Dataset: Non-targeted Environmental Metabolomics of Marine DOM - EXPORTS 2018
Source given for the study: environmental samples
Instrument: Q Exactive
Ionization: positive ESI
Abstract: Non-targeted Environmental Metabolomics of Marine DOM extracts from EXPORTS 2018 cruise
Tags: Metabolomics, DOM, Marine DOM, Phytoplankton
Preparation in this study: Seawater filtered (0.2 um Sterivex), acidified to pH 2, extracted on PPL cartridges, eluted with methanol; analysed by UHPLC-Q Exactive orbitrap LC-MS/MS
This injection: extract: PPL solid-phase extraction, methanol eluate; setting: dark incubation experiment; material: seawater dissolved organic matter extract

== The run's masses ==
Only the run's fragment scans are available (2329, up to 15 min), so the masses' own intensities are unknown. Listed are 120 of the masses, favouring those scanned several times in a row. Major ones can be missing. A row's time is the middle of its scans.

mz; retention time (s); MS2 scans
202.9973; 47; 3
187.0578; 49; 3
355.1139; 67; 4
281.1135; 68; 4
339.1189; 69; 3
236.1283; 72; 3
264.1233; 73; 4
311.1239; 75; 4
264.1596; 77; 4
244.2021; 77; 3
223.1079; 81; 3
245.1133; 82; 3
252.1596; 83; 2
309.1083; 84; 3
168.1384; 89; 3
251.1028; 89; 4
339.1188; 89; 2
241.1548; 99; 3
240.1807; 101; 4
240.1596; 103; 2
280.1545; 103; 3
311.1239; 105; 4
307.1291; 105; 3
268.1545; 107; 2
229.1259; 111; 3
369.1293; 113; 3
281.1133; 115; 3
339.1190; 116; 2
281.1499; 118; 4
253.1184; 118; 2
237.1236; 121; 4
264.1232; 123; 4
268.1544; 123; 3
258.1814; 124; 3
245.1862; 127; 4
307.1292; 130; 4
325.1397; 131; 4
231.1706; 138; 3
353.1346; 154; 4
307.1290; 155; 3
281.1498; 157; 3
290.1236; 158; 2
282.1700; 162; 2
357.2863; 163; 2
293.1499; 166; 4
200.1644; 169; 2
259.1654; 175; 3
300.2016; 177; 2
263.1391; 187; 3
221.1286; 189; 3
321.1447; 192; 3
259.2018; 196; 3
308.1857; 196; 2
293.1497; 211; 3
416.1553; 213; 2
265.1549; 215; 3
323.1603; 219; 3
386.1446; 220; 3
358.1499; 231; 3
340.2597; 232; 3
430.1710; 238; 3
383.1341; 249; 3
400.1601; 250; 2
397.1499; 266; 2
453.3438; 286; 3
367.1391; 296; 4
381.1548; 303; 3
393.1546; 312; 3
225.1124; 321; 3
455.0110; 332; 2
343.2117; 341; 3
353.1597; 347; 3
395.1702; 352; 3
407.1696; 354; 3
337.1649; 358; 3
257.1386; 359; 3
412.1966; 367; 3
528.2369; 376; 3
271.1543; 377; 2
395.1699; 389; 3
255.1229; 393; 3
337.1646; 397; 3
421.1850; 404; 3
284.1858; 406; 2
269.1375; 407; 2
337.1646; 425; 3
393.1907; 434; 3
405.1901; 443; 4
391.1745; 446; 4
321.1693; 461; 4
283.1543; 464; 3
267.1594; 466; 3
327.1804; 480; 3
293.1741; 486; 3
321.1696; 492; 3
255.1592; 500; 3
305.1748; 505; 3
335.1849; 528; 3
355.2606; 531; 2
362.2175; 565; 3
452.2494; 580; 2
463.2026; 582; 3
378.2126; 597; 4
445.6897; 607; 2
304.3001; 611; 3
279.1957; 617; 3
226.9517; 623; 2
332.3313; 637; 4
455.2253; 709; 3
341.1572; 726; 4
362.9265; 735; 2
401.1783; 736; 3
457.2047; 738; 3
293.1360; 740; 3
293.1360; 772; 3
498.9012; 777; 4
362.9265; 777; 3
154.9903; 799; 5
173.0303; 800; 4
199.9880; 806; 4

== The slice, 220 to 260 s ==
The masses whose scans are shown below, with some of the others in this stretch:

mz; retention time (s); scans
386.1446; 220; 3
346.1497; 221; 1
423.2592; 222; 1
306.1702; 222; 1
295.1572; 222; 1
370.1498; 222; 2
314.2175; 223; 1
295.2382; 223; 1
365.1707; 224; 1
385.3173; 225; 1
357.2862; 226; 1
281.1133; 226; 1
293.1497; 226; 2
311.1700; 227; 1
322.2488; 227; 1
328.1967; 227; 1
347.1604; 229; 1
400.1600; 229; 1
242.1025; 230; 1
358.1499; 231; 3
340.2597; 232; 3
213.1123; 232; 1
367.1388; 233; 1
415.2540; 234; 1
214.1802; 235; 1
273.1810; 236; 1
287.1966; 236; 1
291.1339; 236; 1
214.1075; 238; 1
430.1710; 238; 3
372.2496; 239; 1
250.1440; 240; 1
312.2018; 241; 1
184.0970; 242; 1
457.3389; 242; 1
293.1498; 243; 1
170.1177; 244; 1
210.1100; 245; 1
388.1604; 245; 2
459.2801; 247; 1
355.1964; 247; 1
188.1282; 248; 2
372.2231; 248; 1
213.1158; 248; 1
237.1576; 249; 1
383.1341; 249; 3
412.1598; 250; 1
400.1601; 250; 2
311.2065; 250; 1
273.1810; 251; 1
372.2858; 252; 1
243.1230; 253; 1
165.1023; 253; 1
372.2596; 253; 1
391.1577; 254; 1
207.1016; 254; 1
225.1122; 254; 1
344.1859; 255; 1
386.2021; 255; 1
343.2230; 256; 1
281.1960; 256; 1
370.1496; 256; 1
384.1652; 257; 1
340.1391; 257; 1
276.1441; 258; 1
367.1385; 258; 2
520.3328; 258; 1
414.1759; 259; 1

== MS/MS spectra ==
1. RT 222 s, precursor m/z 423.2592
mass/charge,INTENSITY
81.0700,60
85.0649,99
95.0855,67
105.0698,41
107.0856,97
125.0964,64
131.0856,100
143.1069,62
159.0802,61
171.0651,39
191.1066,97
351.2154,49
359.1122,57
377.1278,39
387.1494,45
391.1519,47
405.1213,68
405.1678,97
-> Tentative composition C20H39O9+. Estimated probability 0.75.
Fragment ions:
- 81.0700: C6H9+
- 85.0649: C5H9O+
- 95.0855: C7H11+
- 105.0698: C8H9+
- 107.0856: C8H11+
- 125.0964: C8H13O+
- 131.0856: C10H11+
- 143.1069: C8H15O2+
- 159.0802: C11H11O+
- 171.0651: C8H11O4+
- 191.1066: C12H15O2+

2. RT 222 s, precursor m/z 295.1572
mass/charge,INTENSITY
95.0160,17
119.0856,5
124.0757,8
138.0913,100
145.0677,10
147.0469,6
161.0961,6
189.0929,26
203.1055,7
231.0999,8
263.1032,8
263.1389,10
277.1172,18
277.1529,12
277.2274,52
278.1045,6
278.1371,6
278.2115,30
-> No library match. Formula: undetermined. By mass alone: 138.0913 C8H12NO+, 124.0757 C7H10NO+, 119.0856 C9H11+.

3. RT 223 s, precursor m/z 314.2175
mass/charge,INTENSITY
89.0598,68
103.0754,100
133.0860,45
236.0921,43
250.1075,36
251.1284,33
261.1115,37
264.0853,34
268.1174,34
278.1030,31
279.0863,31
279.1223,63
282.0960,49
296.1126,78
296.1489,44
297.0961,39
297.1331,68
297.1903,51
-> Composition C13H32NO7+; not identified further. Some main peaks are unassigned, so the spectrum may be mixed.

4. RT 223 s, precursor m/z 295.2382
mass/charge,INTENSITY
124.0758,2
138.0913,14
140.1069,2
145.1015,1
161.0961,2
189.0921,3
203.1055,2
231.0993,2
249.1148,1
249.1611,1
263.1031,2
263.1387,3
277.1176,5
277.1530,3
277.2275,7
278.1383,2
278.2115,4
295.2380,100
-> Tentative composition C17H31N2O2+. Estimated probability 0.75.
Fragment ions:
- 124.0758: C7H10NO+ (loss of C10H21NO)
- 138.0913: C8H12NO+ (loss of C9H19NO)
- 140.1069: C8H14NO+ (loss of C9H17NO)
- 145.1015: C11H13+
- 161.0961: C11H13O+
- 277.2275: C17H29N2O+ (loss of H2O)
- 278.2115: C17H28NO2+ (loss of NH3)
- 295.2380: C17H31N2O2+ (precursor)

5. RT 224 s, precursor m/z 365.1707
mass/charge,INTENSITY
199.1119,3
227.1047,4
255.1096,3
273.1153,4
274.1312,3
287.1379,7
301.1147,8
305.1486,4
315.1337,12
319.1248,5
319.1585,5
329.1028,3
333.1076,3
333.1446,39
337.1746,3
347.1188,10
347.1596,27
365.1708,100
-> Composition C18H25N2O6+; not identified further. A better scan would help confirm this. Estimated probability 0.96.
Fragment ions:
- 199.1119: C14H15O+ (loss of C4H10N2O5)
- 315.1337: C17H19N2O4+
- 333.1446: C17H21N2O5+ (loss of CH4O)
- 347.1596: C18H23N2O5+ (loss of H2O)
- 365.1708: C18H25N2O6+ (precursor)

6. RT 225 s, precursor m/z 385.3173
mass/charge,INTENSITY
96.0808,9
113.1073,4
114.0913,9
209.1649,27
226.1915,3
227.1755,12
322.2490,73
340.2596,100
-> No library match. Ranked ion formulas (unconfirmed): C20H41N4O3+ 0.81. The first would be C20H40N4O3 as [M+H]+. Under C20H41N4O3+: fragments: 340.2596 C18H34N3O3+, 322.2490 C18H32N3O2+, 227.1755 C12H23N2O2+, 209.1649 C12H21N2O+, 114.0913 C6H12NO+, 96.0808 C6H10N+. Losses from the precursor: C2H7N to 340.2596.

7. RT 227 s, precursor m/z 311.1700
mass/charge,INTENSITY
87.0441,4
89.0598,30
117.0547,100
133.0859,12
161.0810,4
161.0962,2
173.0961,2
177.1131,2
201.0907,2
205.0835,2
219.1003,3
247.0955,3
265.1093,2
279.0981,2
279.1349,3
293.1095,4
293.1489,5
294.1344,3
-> Tentatively COC(=O)COCCOCCOCCOCCOCCO or a related isomer (C13H26O8, [M+H]+). Estimated probability 0.51.
Possible structures for C13H26O8 [M+H]+ (probability):
- COC(=O)COCCOCCOCCOCCOCCO 0.21
- not listed 0.79
Fragment ions:
- 89.0598: C4H9O2+
- 117.0547: C5H9O3+ (loss of C8H18O5)
- 133.0859: C6H13O3+ (loss of C7H14O5)
- 161.0810: C7H13O4+ (loss of C6H14O4)

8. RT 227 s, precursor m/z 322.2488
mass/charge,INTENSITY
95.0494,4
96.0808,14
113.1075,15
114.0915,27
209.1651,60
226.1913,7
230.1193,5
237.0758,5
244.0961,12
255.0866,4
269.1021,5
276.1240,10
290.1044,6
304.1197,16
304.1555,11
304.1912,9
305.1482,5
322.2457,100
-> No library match. Ranked ion formulas (unconfirmed): C18H32N3O2+ 0.19. By mass alone: 114.0915 C6H12NO+, 113.1075 C6H13N2+, 96.0808 C6H10N+, 95.0494 C6H7O+.

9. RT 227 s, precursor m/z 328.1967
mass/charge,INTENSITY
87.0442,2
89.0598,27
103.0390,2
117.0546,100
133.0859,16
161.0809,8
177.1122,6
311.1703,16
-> Elutes with scan 7, and together they fit one molecule, C13H26O8, as [M+H]+ there and [M+NH4]+ here. Likely COC(=O)COCCOCCOCCOCCOCCO (C13H26O8, [M+NH4]+). Estimated probability 0.73. Class: Carboxylic acids and derivatives.
Possible structures for C13H26O8 [M+NH4]+ (probability):
- COC(=O)COCCOCCOCCOCCOCCO 0.73
- not listed 0.27
Fragment ions:
- 89.0598: C4H9O2+
- 117.0546: C5H9O3+
- 133.0859: C6H13O3+ (loss of C7H17NO5)
- 161.0809: C7H13O4+
- 177.1122: C8H17O4+ (loss of C5H13NO4)
- 311.1703: C13H27O8+ (loss of NH3)

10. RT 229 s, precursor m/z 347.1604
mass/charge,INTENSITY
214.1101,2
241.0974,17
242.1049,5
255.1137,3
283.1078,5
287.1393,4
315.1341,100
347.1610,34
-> Tentatively COc1cc(-c2nc3c(n2O)C(=O)CC(C)(C)C3)cc(OC)c1OC or a related isomer (C18H22N2O5, [M+H]+). Estimated probability 0.52.
Fragment ions:
- 241.0974: C14H13N2O2+ (loss of C4H10O3)
- 283.1078: C16H15N2O3+
- 315.1341: C17H19N2O4+ (loss of CH4O)
- 347.1610: C18H23N2O5+ (precursor)

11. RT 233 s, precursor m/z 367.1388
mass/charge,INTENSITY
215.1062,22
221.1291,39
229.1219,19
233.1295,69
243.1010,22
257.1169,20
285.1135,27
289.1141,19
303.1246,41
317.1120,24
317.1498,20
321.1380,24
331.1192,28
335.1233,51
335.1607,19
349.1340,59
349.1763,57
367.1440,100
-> Ion C18H23O8+, likely [M+H]+ of C18H22O8; structure open.

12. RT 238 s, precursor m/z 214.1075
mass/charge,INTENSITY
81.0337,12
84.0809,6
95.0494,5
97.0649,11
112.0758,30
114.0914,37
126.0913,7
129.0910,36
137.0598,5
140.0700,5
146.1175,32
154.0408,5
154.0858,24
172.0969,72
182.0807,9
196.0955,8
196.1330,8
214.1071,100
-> Composition C10H16NO4+; not identified further. Estimated probability 1.00.
Fragment ions:
- 81.0337: C5H5O+ (loss of C5H11NO3)
- 84.0809: C5H10N+ (loss of C5H6O4)
- 95.0494: C6H7O+ (loss of C4H9NO3)
- 97.0649: C6H9O+ (loss of C4H7NO3)
- 112.0758: C6H10NO+ (loss of C4H6O3)
- 114.0914: C6H12NO+ (loss of C4H4O3)
- 126.0913: C7H12NO+ (loss of C3H4O3)
- 129.0910: C7H13O2+ (loss of C3H3NO2)
- 137.0598: C8H9O2+ (loss of C2H7NO2)
- 140.0700: C7H10NO2+ (loss of C3H6O2)
- 154.0858: C8H12NO2+ (loss of C2H4O2)
- 172.0969: C8H14NO3+ (loss of C2H2O)
- 182.0807: C9H12NO3+ (loss of CH4O)
- 214.1071: C10H16NO4+ (precursor)

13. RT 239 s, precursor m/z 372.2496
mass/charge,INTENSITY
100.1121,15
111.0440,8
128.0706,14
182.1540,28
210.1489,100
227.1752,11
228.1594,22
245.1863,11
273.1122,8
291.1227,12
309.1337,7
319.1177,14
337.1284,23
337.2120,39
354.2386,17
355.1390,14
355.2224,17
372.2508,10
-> Ion C18H34N3O5+, likely [M+H]+ of C18H33N3O5; structure open. Estimated probability 0.83.
Fragment ions:
- 100.1121: C6H14N+
- 111.0440: C6H7O2+
- 128.0706: C6H10NO2+
- 182.1540: C11H20NO+ (loss of C7H14N2O4)
- 210.1489: C12H20NO2+ (loss of C6H14N2O3)
- 227.1752: C12H23N2O2+ (loss of C6H11NO3)
- 228.1594: C12H22NO3+ (loss of C6H12N2O2)
- 245.1863: C12H25N2O3+ (loss of C6H9NO2)
- 337.2120: C18H29N2O4+ (loss of H2O + NH3)
- 354.2386: C18H32N3O4+ (loss of H2O)
- 355.2224: C18H31N2O5+ (loss of NH3)
- 372.2508: C18H34N3O5+ (precursor)

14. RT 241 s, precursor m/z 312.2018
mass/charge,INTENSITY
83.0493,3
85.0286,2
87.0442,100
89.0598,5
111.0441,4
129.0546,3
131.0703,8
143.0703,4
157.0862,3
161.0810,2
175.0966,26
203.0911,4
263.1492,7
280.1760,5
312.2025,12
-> Ion C13H30NO7+, likely [M+NH4]+ of C13H26O7; structure open. Estimated probability 0.97. Class: Organooxygen compounds.
Possible structures for C13H26O7 [M+NH4]+ (probability):
- COCCOCCOCCOCCOCCOC(C)=O 0.18
- 2-methoxy-1,4,7,10,13,16-hexaoxacyclooctadecane, COC1COCCOCCOCCOCCOCCO1 0.07
- COCCOCCOCCOCCOCCOCC=O 0.03
- not listed 0.72
Fragment ions:
- 87.0442: C4H7O2+
- 89.0598: C4H9O2+
- 131.0703: C6H11O3+
- 263.1492: C12H23O6+
- 280.1760: C12H26NO6+ (loss of CH4O)
- 312.2025: C13H30NO7+ (precursor)

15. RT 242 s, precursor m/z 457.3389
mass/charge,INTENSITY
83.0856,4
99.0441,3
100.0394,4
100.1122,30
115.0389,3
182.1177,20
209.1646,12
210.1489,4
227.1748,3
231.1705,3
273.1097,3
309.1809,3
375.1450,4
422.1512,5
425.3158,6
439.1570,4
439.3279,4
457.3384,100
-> Ion C23H45N4O5+, likely [M+H]+ of C23H44N4O5; structure open. Estimated probability 0.91. Class: Carboxylic acids and derivatives.
Possible structures for C23H44N4O5 [M+H]+ (probability):
- COC(=O)CCC(=O)NCCCCCCNC(=O)CCCCC(=O)NCCCCCCN (in silico) 0.16
- not listed 0.84
Fragment ions:
- 83.0856: C6H11+
- 99.0441: C5H7O2+
- 100.0394: C4H6NO2+
- 100.1122: C6H14N+
- 115.0389: C5H7O3+
- 182.1177: C10H16NO2+
- 209.1646: C12H21N2O+
- 210.1489: C12H20NO2+
- 227.1748: C12H23N2O2+
- 231.1705: C11H23N2O3+
- 439.3279: C23H43N4O4+ (loss of H2O)
- 457.3384: C23H45N4O5+ (precursor)

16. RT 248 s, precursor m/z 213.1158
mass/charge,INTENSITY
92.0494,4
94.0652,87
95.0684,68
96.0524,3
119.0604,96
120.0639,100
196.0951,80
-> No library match. Formula: undetermined. By mass alone: 94.0652 C6H8N+.

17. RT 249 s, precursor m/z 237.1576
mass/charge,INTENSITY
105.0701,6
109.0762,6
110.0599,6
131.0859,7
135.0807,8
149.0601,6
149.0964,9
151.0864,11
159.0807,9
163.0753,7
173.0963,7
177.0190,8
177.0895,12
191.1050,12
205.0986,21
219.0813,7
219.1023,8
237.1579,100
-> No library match. Formula: undetermined. By mass alone: 151.0864 C8H11N2O+.

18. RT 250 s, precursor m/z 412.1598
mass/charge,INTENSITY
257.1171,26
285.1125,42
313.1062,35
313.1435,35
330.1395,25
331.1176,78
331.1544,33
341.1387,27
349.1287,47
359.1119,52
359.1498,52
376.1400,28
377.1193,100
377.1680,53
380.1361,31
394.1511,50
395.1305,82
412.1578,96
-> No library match. Formula: undetermined.

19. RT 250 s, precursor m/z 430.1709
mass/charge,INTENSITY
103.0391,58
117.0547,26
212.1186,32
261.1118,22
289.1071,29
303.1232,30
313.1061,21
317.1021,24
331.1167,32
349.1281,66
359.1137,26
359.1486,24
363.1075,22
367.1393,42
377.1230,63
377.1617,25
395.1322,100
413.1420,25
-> Ion C19H28NO10+, likely [M+NH4]+ of C19H24O10; structure open. Estimated probability 0.88.
Fragment ions:
- 103.0391: C4H7O3+
- 117.0547: C5H9O3+
- 261.1118: C15H17O4+ (loss of C4H11NO6)
- 289.1071: C16H17O5+
- 303.1232: C17H19O5+
- 317.1021: C17H17O6+
- 349.1281: C18H21O7+
- 359.1137: C19H19O7+
- 363.1075: C18H19O8+
- 367.1393: C18H23O8+ (loss of CH5NO2)
- 377.1230: C19H21O8+ (loss of 2 H2O + NH3)

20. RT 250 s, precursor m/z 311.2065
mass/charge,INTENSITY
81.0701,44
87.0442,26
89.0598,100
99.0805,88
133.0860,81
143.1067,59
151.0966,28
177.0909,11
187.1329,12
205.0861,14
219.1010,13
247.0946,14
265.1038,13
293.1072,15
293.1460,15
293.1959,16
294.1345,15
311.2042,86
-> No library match. Ranked ion formulas (unconfirmed): C14H31O7+ 0.86. The first would be C14H30O7 as [M+H]+. Under C14H31O7+: peaks explained: 293.1959 C14H29O6+, 151.0966 C6H15O4+, 143.1067 C8H15O2+, 133.0860 C6H13O3+, 99.0805 C6H11O+, 89.0598 C4H9O2+, 87.0442 C4H7O2+, 81.0701 C6H9+. Losses from the precursor: H2O to 293.1959.

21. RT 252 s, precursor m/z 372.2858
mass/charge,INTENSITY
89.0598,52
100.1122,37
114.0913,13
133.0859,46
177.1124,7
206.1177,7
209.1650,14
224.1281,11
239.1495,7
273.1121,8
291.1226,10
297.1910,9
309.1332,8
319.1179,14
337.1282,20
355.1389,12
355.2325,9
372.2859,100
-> Ion C19H38N3O4+, likely [M+H]+ of C19H37N3O4; structure open. Estimated probability 0.75.
Fragment ions:
- 100.1122: C6H14N+
- 114.0913: C6H12NO+
- 209.1650: C12H21N2O+ (loss of C7H17NO3)
- 372.2859: C19H38N3O4+ (precursor)

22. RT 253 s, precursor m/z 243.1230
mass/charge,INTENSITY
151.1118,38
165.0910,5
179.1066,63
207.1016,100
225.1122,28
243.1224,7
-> Ion C12H19O5+, likely [M+H]+ of C12H18O5; structure open. Estimated probability 0.92.
Fragment ions:
- 151.1118: C10H15O+ (loss of C2H4O4)
- 165.0910: C10H13O2+ (loss of C2H6O3)
- 179.1066: C11H15O2+ (loss of CH2O2 + H2O)
- 207.1016: C12H15O3+ (loss of 2 H2O)
- 225.1122: C12H17O4+ (loss of H2O)
- 243.1224: C12H19O5+ (precursor)

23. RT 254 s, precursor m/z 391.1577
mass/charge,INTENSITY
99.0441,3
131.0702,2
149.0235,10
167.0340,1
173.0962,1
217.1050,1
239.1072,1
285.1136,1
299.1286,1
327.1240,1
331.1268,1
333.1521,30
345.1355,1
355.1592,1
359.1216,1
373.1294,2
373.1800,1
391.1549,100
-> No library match. Ranked ion formulas (unconfirmed): C21H27O5S+ 0.29. By mass alone: 131.0702 C6H11O3+, 99.0441 C5H7O2+.

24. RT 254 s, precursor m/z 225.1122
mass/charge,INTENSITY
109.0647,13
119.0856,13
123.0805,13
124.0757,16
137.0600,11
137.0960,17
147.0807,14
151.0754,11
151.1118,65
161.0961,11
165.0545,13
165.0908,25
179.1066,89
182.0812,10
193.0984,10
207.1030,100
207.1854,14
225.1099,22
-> Comes out with scan 22, and the two masses fit one molecule, C12H18O5, as [M+H]+ there and [M+H-H2O]+ here. So this ion is probably C12H17O4+.
Fragment ions:
- 109.0647: C7H9O+ (loss of C5H8O3)
- 119.0856: C9H11+ (loss of C3H6O4)
- 137.0600: C8H9O2+ (loss of C4H8O2)
- 137.0960: C9H13O+ (loss of C3H4O3)
- 147.0807: C10H11O+ (loss of C2H6O3)
- 151.0754: C9H11O2+ (loss of C3H6O2)
- 151.1118: C10H15O+ (loss of C2H2O3)
- 161.0961: C11H13O+ (loss of CH2O2 + H2O)
- 165.0545: C9H9O3+ (loss of C3H8O)
- 165.0908: C10H13O2+ (loss of C2H4O2)
- 179.1066: C11H15O2+ (loss of CH2O2)
- 225.1099: C12H17O4+ (precursor)

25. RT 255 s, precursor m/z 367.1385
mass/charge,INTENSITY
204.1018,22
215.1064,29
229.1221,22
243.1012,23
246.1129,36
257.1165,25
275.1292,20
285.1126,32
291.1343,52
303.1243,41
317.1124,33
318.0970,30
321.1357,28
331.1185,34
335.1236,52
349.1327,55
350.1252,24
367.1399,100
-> Ion C18H23O8+, likely [M+H]+ of C18H22O8; structure open.

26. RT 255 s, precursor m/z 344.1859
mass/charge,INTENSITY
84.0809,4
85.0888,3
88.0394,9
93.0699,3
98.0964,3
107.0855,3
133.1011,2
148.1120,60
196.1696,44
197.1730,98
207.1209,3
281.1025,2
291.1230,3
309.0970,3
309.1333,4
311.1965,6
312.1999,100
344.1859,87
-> Tentative composition C20H26NO4+.

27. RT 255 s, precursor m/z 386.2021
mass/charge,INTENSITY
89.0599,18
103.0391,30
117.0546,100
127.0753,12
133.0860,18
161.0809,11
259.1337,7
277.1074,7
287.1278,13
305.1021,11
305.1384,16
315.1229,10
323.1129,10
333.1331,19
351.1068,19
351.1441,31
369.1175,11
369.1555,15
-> Tentatively COC(=O)COCCOCCOCCOCCOCCOCC(=O)O or a related isomer (C15H28O10, [M+NH4]+). Estimated probability 0.51.
Possible structures for C15H28O10 [M+NH4]+ (probability):
- COC(=O)COCCOCCOCCOCCOCCOCC(=O)O 0.25
- not listed 0.75
Fragment ions:
- 89.0599: C4H9O2+
- 103.0391: C4H7O3+
- 117.0546: C5H9O3+
- 127.0753: C7H11O2+
- 133.0860: C6H13O3+
- 161.0809: C7H13O4+

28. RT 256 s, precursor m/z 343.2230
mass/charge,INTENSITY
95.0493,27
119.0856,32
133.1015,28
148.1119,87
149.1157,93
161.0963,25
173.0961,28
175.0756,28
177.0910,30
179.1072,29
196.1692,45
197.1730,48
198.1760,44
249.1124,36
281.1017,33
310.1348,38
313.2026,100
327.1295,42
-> Tentative composition C17H31N2O5+. Estimated probability 0.81.
Fragment ions:
- 95.0493: C6H7O+
- 119.0856: C9H11+
- 133.1015: C10H13+
- 148.1119: C10H14N+ (loss of C7H17NO5)
- 161.0963: C11H13O+
- 173.0961: C12H13O+
- 175.0756: C11H11O2+
- 177.0910: C11H13O2+
- 179.1072: C11H15O2+ (loss of C6H16N2O3)
- 196.1692: C12H22NO+ (loss of C5H9NO4)

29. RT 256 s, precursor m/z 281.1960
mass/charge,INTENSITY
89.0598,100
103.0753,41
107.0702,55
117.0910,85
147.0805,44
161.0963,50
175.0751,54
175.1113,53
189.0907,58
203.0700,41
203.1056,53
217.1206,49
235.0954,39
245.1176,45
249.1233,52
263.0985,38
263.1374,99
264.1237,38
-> Ion C13H29O6+, likely [M+H]+ of C13H28O6; structure open.

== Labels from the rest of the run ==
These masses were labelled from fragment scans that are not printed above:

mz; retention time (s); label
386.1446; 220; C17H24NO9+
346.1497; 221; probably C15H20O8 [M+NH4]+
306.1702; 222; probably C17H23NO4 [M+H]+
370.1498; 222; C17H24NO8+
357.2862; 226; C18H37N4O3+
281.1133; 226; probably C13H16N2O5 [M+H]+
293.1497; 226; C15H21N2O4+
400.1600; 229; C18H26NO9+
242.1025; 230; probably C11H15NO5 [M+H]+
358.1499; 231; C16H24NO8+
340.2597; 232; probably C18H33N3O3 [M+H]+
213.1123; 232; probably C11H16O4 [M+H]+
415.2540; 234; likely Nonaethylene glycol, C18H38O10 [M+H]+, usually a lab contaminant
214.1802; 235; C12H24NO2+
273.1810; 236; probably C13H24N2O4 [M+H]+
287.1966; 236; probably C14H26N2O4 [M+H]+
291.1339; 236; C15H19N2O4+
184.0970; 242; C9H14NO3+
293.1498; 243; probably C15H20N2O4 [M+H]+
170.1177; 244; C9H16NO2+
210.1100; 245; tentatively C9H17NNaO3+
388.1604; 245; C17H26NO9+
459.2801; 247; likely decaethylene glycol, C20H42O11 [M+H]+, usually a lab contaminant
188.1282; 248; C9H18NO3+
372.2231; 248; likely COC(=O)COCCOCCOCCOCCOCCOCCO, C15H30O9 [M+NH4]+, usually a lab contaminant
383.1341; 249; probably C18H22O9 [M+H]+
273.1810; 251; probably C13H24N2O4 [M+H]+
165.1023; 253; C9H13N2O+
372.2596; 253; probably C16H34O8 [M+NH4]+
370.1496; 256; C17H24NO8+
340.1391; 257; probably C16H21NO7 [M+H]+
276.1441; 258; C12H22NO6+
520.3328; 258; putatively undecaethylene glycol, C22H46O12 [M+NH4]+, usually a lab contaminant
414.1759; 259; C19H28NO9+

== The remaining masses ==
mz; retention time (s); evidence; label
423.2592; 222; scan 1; tentatively C20H39O9+
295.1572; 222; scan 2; unknown
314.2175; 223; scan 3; probably C13H32NO7+ (the spectrum may be mixed)
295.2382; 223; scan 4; tentatively C17H31N2O2+
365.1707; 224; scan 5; probably C18H25N2O6+
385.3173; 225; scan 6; unknown
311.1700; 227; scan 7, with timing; probably [M+H]+ of the molecule that gives 328.1967 (likely COC(=O)COCCOCCOCCOCCOCCO), usually a lab contaminant
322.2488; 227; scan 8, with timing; probably [M+H-H2O]+ of the molecule that gives 340.2597 (C18H33N3O3)
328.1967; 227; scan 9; likely COC(=O)COCCOCCOCCOCCOCCO, C13H26O8 [M+NH4]+, usually a lab contaminant
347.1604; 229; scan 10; tentatively COc1cc(-c2nc3c(n2O)C(=O)CC(C)(C)C3)cc(OC)c1OC or an isomer, C18H22N2O5 [M+H]+
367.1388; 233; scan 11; probably C18H22O8 [M+H]+
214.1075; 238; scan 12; C10H16NO4+
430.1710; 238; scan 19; probably C19H24O10 [M+NH4]+
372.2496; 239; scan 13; probably C18H33N3O5 [M+H]+
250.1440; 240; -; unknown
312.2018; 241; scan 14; probably C13H26O7 [M+NH4]+
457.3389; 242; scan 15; probably C23H44N4O5 [M+H]+
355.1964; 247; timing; probably [M+H]+ of the molecule that gives 372.2231 (likely COC(=O)COCCOCCOCCOCCOCCOCCO), usually a lab contaminant
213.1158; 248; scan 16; unknown
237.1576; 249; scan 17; unknown
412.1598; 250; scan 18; unknown
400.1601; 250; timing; probably [M+NH4]+ of the molecule that gives 383.1341 (C18H22O9)
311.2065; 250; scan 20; unknown
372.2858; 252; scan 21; probably C19H37N3O4 [M+H]+
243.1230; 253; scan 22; probably C12H18O5 [M+H]+
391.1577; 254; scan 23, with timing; probably [M+Na]+ of the molecule that gives 386.2021 (tentatively COC(=O)COCCOCCOCCOCCOCCOCC(=O)O or an isomer), usually a lab contaminant
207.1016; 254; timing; probably [M+H-2H2O]+ of the molecule that gives 243.1230 (C12H18O5)
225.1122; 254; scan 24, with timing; probably [M+H-H2O]+ of the molecule that gives 243.1230 (C12H18O5)
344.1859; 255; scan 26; tentatively C20H26NO4+
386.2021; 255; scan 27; tentatively COC(=O)COCCOCCOCCOCCOCCOCC(=O)O or an isomer, C15H28O10 [M+NH4]+, usually a lab contaminant
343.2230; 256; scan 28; tentatively C17H31N2O5+
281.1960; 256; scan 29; probably C13H28O6 [M+H]+
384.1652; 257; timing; probably [M+NH4]+ of the molecule that gives 367.1385 (C18H22O8)
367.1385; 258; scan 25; probably C18H22O8 [M+H]+

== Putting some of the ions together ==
- At 227 s, 2 masses probably come from one molecule, likely COC(=O)COCCOCCOCCOCCOCCO (C13H26O8), usually a lab contaminant: 328.1967 [M+NH4]+ and 311.1700 [M+H]+.
- At 232 s, 2 masses probably come from one molecule, C18H33N3O3: 340.2597 [M+H]+ and 322.2488 [M+H-H2O]+.
- At 248 s, 2 masses probably come from one molecule, likely COC(=O)COCCOCCOCCOCCOCCOCCO (C15H30O9), usually a lab contaminant: 372.2231 [M+NH4]+ and 355.1964 [M+H]+.
- At 249 s, 2 masses probably come from one molecule, C18H22O9: 383.1341 [M+H]+ and 400.1601 [M+NH4]+.
- At 253 s, 3 masses probably come from one molecule, C12H18O5: 243.1230 [M+H]+, 225.1122 [M+H-H2O]+ and 207.1016 [M+H-2H2O]+.
- At 255 s, 2 masses probably come from one molecule, tentatively COC(=O)COCCOCCOCCOCCOCCOCC(=O)O or an isomer (C15H28O10), usually a lab contaminant: 386.2021 [M+NH4]+ and 391.1577 [M+Na]+.
- At 258 s, 2 masses probably come from one molecule, C18H22O8: 367.1385 [M+H]+ and 384.1652 [M+NH4]+.